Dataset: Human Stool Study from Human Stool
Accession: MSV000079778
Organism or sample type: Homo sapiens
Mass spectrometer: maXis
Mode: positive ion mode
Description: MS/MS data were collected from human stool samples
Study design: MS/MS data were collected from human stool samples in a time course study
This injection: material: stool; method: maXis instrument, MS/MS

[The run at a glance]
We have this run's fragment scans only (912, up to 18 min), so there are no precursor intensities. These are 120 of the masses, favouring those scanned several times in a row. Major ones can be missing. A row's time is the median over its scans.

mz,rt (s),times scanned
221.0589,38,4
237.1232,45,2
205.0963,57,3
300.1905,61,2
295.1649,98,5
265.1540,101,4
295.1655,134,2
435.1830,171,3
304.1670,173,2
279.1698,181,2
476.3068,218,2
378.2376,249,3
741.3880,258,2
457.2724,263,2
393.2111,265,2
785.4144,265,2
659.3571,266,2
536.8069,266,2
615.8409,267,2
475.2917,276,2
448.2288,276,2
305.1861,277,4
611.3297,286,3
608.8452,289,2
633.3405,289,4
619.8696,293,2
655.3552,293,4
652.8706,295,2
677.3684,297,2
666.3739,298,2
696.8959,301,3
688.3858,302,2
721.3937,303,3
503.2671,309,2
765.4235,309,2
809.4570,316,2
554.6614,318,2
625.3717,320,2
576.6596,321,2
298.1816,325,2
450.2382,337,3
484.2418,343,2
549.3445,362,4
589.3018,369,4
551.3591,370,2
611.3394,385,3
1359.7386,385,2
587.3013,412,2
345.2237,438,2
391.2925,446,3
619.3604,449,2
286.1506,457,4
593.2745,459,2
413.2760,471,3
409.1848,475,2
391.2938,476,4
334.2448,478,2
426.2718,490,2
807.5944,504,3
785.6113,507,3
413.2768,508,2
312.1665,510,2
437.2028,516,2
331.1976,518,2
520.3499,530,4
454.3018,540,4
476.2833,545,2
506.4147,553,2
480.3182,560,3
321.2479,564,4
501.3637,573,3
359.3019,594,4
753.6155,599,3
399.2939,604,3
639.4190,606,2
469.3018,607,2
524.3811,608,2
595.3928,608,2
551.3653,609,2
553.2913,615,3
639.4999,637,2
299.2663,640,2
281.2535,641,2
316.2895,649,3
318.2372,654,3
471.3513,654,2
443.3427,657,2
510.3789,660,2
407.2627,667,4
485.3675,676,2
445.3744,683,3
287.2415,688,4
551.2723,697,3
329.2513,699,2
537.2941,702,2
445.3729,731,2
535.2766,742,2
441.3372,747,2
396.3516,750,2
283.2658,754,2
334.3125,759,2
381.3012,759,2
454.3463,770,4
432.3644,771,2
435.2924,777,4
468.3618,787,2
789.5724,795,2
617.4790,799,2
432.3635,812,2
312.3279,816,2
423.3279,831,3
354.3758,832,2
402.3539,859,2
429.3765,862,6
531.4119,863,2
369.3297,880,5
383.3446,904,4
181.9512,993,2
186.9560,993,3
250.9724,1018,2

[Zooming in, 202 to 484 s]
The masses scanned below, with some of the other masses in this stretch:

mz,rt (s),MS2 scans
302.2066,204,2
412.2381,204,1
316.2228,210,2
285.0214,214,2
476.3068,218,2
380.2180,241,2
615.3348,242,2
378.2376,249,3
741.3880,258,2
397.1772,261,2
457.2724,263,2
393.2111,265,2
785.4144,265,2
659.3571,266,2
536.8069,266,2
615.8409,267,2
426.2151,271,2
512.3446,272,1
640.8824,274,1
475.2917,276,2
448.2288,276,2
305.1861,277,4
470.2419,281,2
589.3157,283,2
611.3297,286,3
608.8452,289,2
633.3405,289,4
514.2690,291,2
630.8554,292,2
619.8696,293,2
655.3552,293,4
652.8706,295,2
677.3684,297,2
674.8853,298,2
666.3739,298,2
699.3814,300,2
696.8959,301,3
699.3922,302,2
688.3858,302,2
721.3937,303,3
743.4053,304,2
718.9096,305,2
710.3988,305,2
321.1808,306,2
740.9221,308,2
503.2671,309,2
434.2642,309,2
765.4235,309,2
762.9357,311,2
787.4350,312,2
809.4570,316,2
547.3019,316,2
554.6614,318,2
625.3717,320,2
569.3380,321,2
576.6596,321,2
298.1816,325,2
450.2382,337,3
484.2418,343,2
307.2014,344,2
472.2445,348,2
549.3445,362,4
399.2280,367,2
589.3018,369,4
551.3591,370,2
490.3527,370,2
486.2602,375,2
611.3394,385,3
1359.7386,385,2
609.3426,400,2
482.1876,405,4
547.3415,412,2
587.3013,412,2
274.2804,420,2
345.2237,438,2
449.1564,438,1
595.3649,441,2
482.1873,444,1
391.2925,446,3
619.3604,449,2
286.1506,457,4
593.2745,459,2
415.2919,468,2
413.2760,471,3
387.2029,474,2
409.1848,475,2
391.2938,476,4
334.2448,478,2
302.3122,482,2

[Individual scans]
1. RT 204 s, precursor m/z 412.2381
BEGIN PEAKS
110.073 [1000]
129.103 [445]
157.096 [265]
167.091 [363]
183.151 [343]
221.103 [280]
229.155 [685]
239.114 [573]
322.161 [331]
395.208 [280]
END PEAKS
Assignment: No annotation.

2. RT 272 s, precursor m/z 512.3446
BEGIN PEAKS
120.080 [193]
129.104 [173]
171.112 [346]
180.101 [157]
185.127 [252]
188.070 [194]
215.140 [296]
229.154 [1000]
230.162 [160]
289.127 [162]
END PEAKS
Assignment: Unknown.

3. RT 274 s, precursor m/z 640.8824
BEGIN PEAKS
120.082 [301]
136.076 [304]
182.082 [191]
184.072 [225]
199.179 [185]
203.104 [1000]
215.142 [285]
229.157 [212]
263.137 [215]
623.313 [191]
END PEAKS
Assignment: No annotation.

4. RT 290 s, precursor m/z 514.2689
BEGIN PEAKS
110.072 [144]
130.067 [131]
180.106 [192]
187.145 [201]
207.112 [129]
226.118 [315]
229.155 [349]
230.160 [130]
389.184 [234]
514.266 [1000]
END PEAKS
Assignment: No confident match or formula.

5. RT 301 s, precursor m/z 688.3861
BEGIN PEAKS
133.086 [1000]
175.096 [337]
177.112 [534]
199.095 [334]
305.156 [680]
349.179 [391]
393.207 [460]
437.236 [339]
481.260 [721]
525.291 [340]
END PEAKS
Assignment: Tentative formulas, best first: C41H54NO8+, score 0.11.

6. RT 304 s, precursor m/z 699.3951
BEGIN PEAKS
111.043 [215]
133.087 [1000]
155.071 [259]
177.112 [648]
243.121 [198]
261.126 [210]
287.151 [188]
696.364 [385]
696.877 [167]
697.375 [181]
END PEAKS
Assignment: Tentative formulas, best first: C36H59O13+, score 0.32.

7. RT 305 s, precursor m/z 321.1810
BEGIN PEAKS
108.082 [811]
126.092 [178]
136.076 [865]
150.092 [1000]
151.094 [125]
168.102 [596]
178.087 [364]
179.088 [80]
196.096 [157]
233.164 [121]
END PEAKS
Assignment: Ion C17H25N2O4+, likely [M+H]+ of C17H24N2O4; structure open.
Annotated peaks:
- 233.164 = C14H21N2O+ loss of C3H4O3
- 196.096 = C10H14NO3+ loss of C7H11NO
- 178.087 = C10H12NO2+ loss of C7H13NO2
- 168.102 = C9H14NO2+ loss of C8H11NO2
- 150.092 = C9H12NO+ loss of C8H13NO3
- 136.076 = C8H10NO+ loss of C9H15NO3
- 126.092 = C7H12NO+ loss of C10H13NO3
- 108.082 = C7H10N+

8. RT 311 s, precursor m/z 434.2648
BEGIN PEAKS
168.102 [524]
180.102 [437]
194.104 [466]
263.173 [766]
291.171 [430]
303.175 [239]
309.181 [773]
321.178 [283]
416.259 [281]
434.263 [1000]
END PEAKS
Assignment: Composition C23H36N3O5+; not identified further. A better scan would help confirm this.
Annotated peaks:
- 434.263 = C23H36N3O5+ (precursor)
- 416.259 = C23H34N3O4+ loss of H2O
- 321.178 = C17H25N2O4+ loss of C6H11NO
- 309.181 = C16H25N2O4+ loss of C7H11NO
- 303.175 = C22H23O+
- 291.171 = C16H23N2O3+ loss of C7H13NO2
- 194.104 = C7H16NO5+
- 180.102 = C10H14NO2+
- 168.102 = C9H14NO2+

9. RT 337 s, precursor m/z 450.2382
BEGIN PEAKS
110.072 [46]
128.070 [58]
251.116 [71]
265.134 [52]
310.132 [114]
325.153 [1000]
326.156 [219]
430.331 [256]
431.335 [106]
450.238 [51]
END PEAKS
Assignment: Tentative formulas, best first: C26H32N3O4+, score 0.14.

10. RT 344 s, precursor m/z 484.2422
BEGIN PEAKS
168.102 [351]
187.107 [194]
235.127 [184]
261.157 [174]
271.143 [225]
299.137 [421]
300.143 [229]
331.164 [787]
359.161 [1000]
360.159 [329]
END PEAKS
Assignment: Composition C26H34N3O6+; not identified further. Likely class: Tetrapyrroles and derivatives. A better scan would help confirm this.
Annotated peaks:
- 331.164 = C18H23N2O4+ loss of C8H11NO2
- 300.143 = C14H22NO6+ loss of C12H12N2
- 271.143 = C16H19N2O2+
- 235.127 = C9H19N2O5+
- 187.107 = C8H15N2O3+
- 168.102 = C9H14NO2+

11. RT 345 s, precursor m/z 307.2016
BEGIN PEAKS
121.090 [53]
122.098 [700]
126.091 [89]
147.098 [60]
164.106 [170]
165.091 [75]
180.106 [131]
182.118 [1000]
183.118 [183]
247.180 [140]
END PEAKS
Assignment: Ion formula probably C17H27N2O3+.
Annotated peaks:
- 247.180 = C15H23N2O+ loss of C2H4O2
- 182.118 = C10H16NO2+ loss of C7H11NO
- 165.091 = C10H13O2+ loss of C7H14N2O
- 164.106 = C10H14NO+ loss of C7H13NO2
- 126.091 = C7H12NO+ loss of C10H15NO2
- 122.098 = C8H12N+ loss of C9H15NO3

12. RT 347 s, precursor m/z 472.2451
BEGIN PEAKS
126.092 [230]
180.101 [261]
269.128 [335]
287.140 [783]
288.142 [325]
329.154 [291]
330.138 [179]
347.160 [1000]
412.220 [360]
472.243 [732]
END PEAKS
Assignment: Ion C25H34N3O6+, likely [M+H]+ of C25H33N3O6; structure open. Likely class: Tetrapyrroles and derivatives.
Annotated peaks:
- 472.243 = C25H34N3O6+ (precursor)
- 412.220 = C23H30N3O4+ loss of C2H4O2
- 347.160 = C18H23N2O5+ loss of C7H11NO
- 330.138 = C18H20NO5+ loss of C7H14N2O
- 329.154 = C23H21O2+
- 287.140 = C16H19N2O3+ loss of C9H15NO3
- 269.128 = C16H17N2O2+
- 180.101 = C10H14NO2+
- 126.092 = C7H12NO+

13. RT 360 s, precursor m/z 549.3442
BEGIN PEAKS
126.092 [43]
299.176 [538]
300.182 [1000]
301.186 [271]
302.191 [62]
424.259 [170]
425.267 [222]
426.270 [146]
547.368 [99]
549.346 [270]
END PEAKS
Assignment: Ion C32H45N4O4+, likely [M+H]+ of C32H44N4O4; structure open. A better scan would help confirm this.
Annotated peaks:
- 549.346 = C32H45N4O4+ (precursor)
- 425.267 = C27H37O4+ loss of C5H8N4
- 126.092 = C7H12NO+

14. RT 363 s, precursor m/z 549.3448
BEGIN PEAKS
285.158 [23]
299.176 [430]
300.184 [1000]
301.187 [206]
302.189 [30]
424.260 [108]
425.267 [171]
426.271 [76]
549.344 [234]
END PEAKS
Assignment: Ion C32H45N4O4+, likely [M+H]+ of C32H44N4O4; structure open. A better scan would help confirm this.
Annotated peaks:
- 549.344 = C32H45N4O4+ (precursor)
- 425.267 = C27H37O4+ loss of C5H8N4
- 299.176 = C18H23N2O2+

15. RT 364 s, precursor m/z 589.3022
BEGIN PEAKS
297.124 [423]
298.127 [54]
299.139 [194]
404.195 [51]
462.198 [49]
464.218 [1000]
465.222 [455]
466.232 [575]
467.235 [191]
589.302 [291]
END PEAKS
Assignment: Ion C33H41N4O6+, likely [M+H]+ of C33H40N4O6; structure open. Likely class: Tetrapyrroles and derivatives.
Annotated peaks:
- 589.302 = C33H41N4O6+ (precursor)
- 466.232 = C26H32N3O5+ loss of C7H9NO
- 462.198 = C26H28N3O5+ loss of C7H13NO
- 404.195 = C24H26N3O3+ loss of C9H15NO3
- 299.139 = C17H19N2O3+
- 297.124 = C17H17N2O3+
Candidates for C33H40N4O6 [M+H]+, with the chance of each:
- CCC1=C(C)C(C=c2[nH]c(=Cc3[nH]c(CC4NC(=O)C(C)=C4CC)c(C)c3CCC(=O)O)c(CCC(=O)O)c2C)=NC1=O, p=0.44
- none of these, p=0.56

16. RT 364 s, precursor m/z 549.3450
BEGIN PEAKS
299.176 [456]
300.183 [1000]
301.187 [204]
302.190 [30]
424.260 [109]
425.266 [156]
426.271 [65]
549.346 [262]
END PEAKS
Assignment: Ion C32H45N4O4+, likely [M+H]+ of C32H44N4O4; structure open. Likely class: Tetrapyrroles and derivatives. A better scan would help confirm this.
Annotated peaks:
- 549.346 = C32H45N4O4+ (precursor)
- 425.266 = C27H37O4+ loss of C5H8N4

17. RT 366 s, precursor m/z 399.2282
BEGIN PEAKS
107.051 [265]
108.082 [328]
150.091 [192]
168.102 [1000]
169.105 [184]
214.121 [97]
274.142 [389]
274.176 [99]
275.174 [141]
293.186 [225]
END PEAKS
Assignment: Ion C23H31N2O4+, likely [M+H]+ of C23H30N2O4; structure open.
Annotated peaks:
- 293.186 = C16H25N2O3+ loss of C7H6O
- 275.174 = C16H23N2O2+ loss of C7H8O2
- 274.142 = C16H20NO3+ loss of C7H11NO
- 214.121 = C14H16NO+ loss of C9H15NO3
- 168.102 = C9H14NO2+
- 150.091 = C9H12NO+
- 108.082 = C7H10N+
- 107.051 = C7H7O+

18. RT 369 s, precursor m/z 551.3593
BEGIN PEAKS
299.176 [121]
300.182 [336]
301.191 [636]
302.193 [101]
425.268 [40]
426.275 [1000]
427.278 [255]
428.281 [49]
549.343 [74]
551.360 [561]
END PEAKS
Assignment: Ion formula probably C32H47N4O4+.
Annotated peaks:
- 551.360 = C32H47N4O4+ (precursor)
- 299.176 = C18H23N2O2+

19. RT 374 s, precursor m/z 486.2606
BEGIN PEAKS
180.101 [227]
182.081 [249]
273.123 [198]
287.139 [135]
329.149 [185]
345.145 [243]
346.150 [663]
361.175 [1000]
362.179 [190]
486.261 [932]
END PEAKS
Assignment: Ion C26H36N3O6+, likely [M+H]+ of C26H35N3O6; structure open.
Annotated peaks:
- 486.261 = C26H36N3O6+ (precursor)
- 361.175 = C19H25N2O5+ loss of C7H11NO
- 329.149 = C18H21N2O4+ loss of C8H15NO2
- 287.139 = C16H19N2O3+ loss of C10H17NO3
- 273.123 = C15H17N2O3+
- 182.081 = C9H12NO3+
- 180.101 = C10H14NO2+

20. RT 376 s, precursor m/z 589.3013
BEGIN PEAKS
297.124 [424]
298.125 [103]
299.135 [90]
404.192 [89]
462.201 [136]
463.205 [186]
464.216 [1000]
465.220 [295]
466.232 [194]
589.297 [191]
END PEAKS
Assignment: Ion C33H41N4O6+, likely [M+H]+ of C33H40N4O6; structure open. Likely class: Tetrapyrroles and derivatives.
Annotated peaks:
- 589.297 = C33H41N4O6+ (precursor)
- 466.232 = C26H32N3O5+ loss of C7H9NO
- 464.216 = C26H30N3O5+ loss of C7H11NO
- 463.205 = C30H27N2O3+
- 462.201 = C26H28N3O5+ loss of C7H13NO
- 299.135 = C12H19N4O5+
Candidates for C33H40N4O6 [M+H]+, with the chance of each:
- CCC1=C(C)C(C=c2[nH]c(=Cc3[nH]c(CC4NC(=O)C(C)=C4CC)c(C)c3CCC(=O)O)c(CCC(=O)O)c2C)=NC1=O, p=0.47
- none of these, p=0.53

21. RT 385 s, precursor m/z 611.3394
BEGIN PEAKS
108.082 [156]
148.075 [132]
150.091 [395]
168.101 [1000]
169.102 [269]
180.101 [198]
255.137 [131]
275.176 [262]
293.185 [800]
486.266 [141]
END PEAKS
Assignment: Ion C33H47N4O7+, likely [M+H]+ of C33H46N4O7; structure open. Likely class: Tetrapyrroles and derivatives. A better scan would help confirm this.
Annotated peaks:
- 486.266 = C31H36NO4+
- 275.176 = C16H23N2O2+
- 180.101 = C10H14NO2+
- 168.101 = C9H14NO2+
- 150.091 = C9H12NO+
- 148.075 = C9H10NO+
- 108.082 = C7H10N+

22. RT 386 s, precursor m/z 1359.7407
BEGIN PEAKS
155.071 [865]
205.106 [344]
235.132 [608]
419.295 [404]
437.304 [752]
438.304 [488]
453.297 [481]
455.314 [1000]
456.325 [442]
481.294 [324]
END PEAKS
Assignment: Likely Coreanoside F1, CC1CCC2(C(=O)OC3OC(CO)C(O)C(O)C3O)CCC3(C)C(=CCC4C5(C)CC(O)C(O)C(C)(C(=O)OC6C(O)CC7(C)C(CCC8(C)C7CC=C7C9C(C(=O)OC%10OC(CO)C(O)C(O)C%10O)(CCC(C)C9(C)O)CCC78C)C6(CO)C(=O)O)C5CCC43C)C2C1(C)O or a close isomer (C72H110O24, [M+H]+).
Annotated peaks:
- 455.314 = C29H43O4+
- 453.297 = C29H41O4+
- 437.304 = C29H41O3+
- 419.295 = C29H39O2+
- 235.132 = C14H19O3+
- 205.106 = C9H17O5+
- 155.071 = C8H11O3+
Candidates for C72H110O24 [M+H]+, with the chance of each:
- Coreanoside F1, CC1CCC2(C(=O)OC3OC(CO)C(O)C(O)C3O)CCC3(C)C(=CCC4C5(C)CC(O)C(O)C(C)(C(=O)OC6C(O)CC7(C)C(CCC8(C)C7CC=C7C9C(C(=O)OC%10OC(CO)C(O)C(O)C%10O)(CCC(C)C9(C)O)CCC78C)C6(CO)C(=O)O)C5CCC43C)C2C1(C)O, p=0.37
- CC1(C)CCC2(C(=O)OC3OC(CO)C(O)C(O)C3O)CCC3(C)C(=CCC4C5(C)CC(O)C(O)C(C)(C(=O)OC6C(O)CC7(C)C(CCC8(C)C7CC=C7C9C(O)C(C)(C)CCC9(C(=O)OC9OC(CO)C(O)C(O)C9O)CCC78C)C6(CO)C(=O)O)C5CCC43C)C2C1O, p=0.05
- none of these, p=0.58

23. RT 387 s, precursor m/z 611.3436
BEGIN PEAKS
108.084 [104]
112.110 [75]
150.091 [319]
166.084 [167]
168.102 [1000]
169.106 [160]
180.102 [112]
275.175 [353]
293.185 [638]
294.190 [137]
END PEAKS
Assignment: Ion C33H47N4O7+, likely [M+H]+ of C33H46N4O7; structure open. Likely class: Tetrapyrroles and derivatives.
Annotated peaks:
- 275.175 = C16H23N2O2+
- 180.102 = C10H14NO2+
- 168.102 = C9H14NO2+
- 150.091 = C9H12NO+
- 112.110 = C7H14N+

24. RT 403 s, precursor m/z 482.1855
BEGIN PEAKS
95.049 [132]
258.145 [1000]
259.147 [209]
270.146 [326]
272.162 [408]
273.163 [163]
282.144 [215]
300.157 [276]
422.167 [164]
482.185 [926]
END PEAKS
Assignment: Losses from the precursor: C2H4O2 to 422.167.

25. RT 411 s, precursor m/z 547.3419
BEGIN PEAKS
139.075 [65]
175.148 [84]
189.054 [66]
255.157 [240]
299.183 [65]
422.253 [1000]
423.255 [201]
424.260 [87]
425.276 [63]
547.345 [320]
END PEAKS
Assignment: Tentative formulas, best first: C27H51N2O7S+, score 0.18.

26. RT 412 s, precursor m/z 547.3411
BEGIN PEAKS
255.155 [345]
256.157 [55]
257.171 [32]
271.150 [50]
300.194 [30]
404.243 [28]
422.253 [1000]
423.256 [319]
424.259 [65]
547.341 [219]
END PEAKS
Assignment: Tentative formulas, best first: C27H51N2O7S+, score 0.15.

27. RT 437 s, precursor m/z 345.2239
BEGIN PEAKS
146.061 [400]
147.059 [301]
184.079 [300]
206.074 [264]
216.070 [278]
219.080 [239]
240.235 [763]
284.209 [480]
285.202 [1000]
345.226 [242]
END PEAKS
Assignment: Losses from the precursor: C2H4O2 to 285.202.

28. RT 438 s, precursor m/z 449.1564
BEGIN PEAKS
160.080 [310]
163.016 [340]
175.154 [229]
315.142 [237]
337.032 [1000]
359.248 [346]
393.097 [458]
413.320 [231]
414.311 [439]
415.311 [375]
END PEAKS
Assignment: Losses from the precursor: C4H8 to 393.097.

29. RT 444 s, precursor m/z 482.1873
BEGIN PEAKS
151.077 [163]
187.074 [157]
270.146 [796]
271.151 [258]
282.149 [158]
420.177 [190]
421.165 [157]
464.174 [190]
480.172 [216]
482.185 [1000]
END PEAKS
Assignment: Losses from the precursor: H2O to 464.174.

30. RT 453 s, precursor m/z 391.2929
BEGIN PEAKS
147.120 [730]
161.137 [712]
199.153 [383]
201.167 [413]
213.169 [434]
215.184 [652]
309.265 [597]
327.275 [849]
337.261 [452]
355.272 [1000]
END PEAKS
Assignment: Losses from the precursor: 2 H2O to 355.272, 3 H2O to 337.261, CH2O2 + H2O to 327.275.

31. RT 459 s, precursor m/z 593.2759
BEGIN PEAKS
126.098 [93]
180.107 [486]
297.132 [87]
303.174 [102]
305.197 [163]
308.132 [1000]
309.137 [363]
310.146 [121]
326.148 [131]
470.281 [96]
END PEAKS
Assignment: Unassigned.

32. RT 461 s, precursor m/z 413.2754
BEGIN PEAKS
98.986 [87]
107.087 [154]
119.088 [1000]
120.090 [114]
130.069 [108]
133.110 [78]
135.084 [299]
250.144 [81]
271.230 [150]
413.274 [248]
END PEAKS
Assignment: Low-mass fragments fit 107.087 C8H11+.

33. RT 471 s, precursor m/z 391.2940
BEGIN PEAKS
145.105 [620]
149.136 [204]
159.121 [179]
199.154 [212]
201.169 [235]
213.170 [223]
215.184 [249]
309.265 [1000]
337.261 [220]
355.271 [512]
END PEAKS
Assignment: Losses from the precursor: 2 H2O to 355.271, 3 H2O to 337.261.

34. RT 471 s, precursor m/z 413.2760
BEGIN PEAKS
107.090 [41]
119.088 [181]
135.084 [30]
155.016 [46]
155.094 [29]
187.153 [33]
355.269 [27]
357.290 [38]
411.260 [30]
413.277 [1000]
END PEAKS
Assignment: Unknown.

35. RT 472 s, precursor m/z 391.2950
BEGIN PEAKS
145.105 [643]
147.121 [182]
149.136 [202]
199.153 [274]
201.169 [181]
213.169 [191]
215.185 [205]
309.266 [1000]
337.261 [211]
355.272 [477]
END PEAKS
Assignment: Losses from the precursor: 2 H2O to 355.272, 3 H2O to 337.261.

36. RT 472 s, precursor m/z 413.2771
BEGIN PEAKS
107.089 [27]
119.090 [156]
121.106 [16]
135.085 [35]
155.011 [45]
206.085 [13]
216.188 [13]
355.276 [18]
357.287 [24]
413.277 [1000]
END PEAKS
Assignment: Unknown.

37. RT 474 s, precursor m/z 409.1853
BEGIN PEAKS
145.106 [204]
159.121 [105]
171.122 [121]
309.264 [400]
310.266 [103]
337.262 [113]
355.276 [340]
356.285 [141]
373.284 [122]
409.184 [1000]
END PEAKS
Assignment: No annotation.

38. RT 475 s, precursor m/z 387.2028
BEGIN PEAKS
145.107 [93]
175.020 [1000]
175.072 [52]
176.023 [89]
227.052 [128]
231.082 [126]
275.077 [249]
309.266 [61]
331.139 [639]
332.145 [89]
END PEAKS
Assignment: Losses from the precursor: C4H8 to 331.139. Tentative formulas, best first: C20H27N4O4+, score 0.22.

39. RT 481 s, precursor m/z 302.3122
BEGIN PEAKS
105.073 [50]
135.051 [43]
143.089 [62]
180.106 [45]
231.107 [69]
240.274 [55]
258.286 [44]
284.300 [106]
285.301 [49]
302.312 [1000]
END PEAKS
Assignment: Losses from the precursor: H2O to 284.300.

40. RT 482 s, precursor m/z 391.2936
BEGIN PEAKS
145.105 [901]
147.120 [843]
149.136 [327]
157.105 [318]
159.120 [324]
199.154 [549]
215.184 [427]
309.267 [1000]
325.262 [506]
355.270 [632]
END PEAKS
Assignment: Losses from the precursor: 2 H2O to 355.270.

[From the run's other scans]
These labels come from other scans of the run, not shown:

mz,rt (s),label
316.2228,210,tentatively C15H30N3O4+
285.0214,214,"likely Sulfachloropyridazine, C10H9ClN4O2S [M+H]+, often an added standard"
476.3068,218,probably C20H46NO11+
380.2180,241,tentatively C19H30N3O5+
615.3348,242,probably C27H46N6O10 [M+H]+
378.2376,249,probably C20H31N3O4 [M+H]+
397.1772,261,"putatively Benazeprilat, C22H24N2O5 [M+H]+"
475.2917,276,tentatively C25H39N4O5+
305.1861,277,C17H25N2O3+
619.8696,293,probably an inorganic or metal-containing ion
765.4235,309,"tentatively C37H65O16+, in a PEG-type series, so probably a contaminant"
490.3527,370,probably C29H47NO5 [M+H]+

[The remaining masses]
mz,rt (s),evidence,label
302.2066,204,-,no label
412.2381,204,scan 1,no label
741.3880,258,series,"likely a PEG-type polymer or detergent, in a series 44.026 Da apart in neutral mass"
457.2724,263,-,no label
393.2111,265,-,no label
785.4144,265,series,"likely a PEG-type polymer or detergent, in a series 44.026 Da apart in neutral mass"
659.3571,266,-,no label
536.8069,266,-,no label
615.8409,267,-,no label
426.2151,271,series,"likely a PEG-type polymer or detergent, in a series 44.026 Da apart in neutral mass"
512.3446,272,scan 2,no label
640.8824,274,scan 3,no label
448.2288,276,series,"likely a PEG-type polymer or detergent, in a series 44.026 Da apart in neutral mass"
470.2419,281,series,"likely a PEG-type polymer or detergent, in a series 44.026 Da apart in neutral mass"
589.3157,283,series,"likely a PEG-type polymer or detergent, in a series 44.026 Da apart in neutral mass"
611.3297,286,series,"likely a PEG-type polymer or detergent, in a series 44.026 Da apart in neutral mass"
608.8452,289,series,"likely a PEG-type polymer or detergent, in a series 44.026 Da apart in neutral mass"
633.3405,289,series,"likely a PEG-type polymer or detergent, in a series 44.026 Da apart in neutral mass"
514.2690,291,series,"likely a PEG-type polymer or detergent, in a series 44.026 Da apart in neutral mass"
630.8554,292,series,"likely a PEG-type polymer or detergent, in a series 44.026 Da apart in neutral mass"
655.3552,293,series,"likely a PEG-type polymer or detergent, in a series 44.026 Da apart in neutral mass"
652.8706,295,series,"likely a PEG-type polymer or detergent, in a series 44.026 Da apart in neutral mass"
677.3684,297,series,"likely a PEG-type polymer or detergent, in a series 44.026 Da apart in neutral mass"
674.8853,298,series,"likely a PEG-type polymer or detergent, in a series 44.026 Da apart in neutral mass"
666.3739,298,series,"likely a PEG-type polymer or detergent, in a series 44.026 Da apart in neutral mass"
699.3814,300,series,"likely a PEG-type polymer or detergent, in a series 44.026 Da apart in neutral mass"
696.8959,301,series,"likely a PEG-type polymer or detergent, in a series 44.026 Da apart in neutral mass"
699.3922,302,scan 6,no label
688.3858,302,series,"likely a PEG-type polymer or detergent, in a series 44.026 Da apart in neutral mass"
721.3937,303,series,"likely a PEG-type polymer or detergent, in a series 44.026 Da apart in neutral mass"
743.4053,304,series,"likely a PEG-type polymer or detergent, in a series 44.026 Da apart in neutral mass"
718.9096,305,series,"likely a PEG-type polymer or detergent, in a series 44.026 Da apart in neutral mass"
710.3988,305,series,"likely a PEG-type polymer or detergent, in a series 44.026 Da apart in neutral mass"
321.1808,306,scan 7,probably C17H24N2O4 [M+H]+
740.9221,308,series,"likely a PEG-type polymer or detergent, in a series 44.026 Da apart in neutral mass"
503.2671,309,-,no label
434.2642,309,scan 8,probably C23H36N3O5+
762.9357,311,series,"likely a PEG-type polymer or detergent, in a series 44.026 Da apart in neutral mass"
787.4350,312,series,"likely a PEG-type polymer or detergent, in a series 44.026 Da apart in neutral mass"
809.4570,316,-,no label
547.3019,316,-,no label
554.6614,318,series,"likely a PEG-type polymer or detergent, in a series 44.026 Da apart in neutral mass"
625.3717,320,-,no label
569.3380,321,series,"likely a PEG-type polymer or detergent, in a series 44.026 Da apart in neutral mass"
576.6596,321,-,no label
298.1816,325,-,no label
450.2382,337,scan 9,no label
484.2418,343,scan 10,probably C26H34N3O6+
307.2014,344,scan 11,tentatively C17H27N2O3+
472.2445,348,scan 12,probably C25H33N3O6 [M+H]+
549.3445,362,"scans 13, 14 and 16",probably C32H44N4O4 [M+H]+
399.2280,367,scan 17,probably C23H30N2O4 [M+H]+
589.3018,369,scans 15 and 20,probably C33H40N4O6 [M+H]+
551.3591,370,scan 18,tentatively C32H47N4O4+
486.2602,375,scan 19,probably C26H35N3O6 [M+H]+
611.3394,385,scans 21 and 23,probably C33H46N4O7 [M+H]+
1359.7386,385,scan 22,"likely Coreanoside F1 or an isomer, C72H110O24 [M+H]+"
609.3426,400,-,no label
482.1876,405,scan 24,no label
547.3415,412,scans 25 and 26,no label
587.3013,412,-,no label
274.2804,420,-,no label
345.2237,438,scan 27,no label
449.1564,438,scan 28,no label
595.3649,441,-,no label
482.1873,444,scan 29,no label
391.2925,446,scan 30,no label
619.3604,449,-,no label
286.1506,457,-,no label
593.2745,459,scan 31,no label
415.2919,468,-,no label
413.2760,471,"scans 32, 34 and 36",no label
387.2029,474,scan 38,no label
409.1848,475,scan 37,no label
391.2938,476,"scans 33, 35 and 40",no label
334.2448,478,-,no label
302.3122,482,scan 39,no label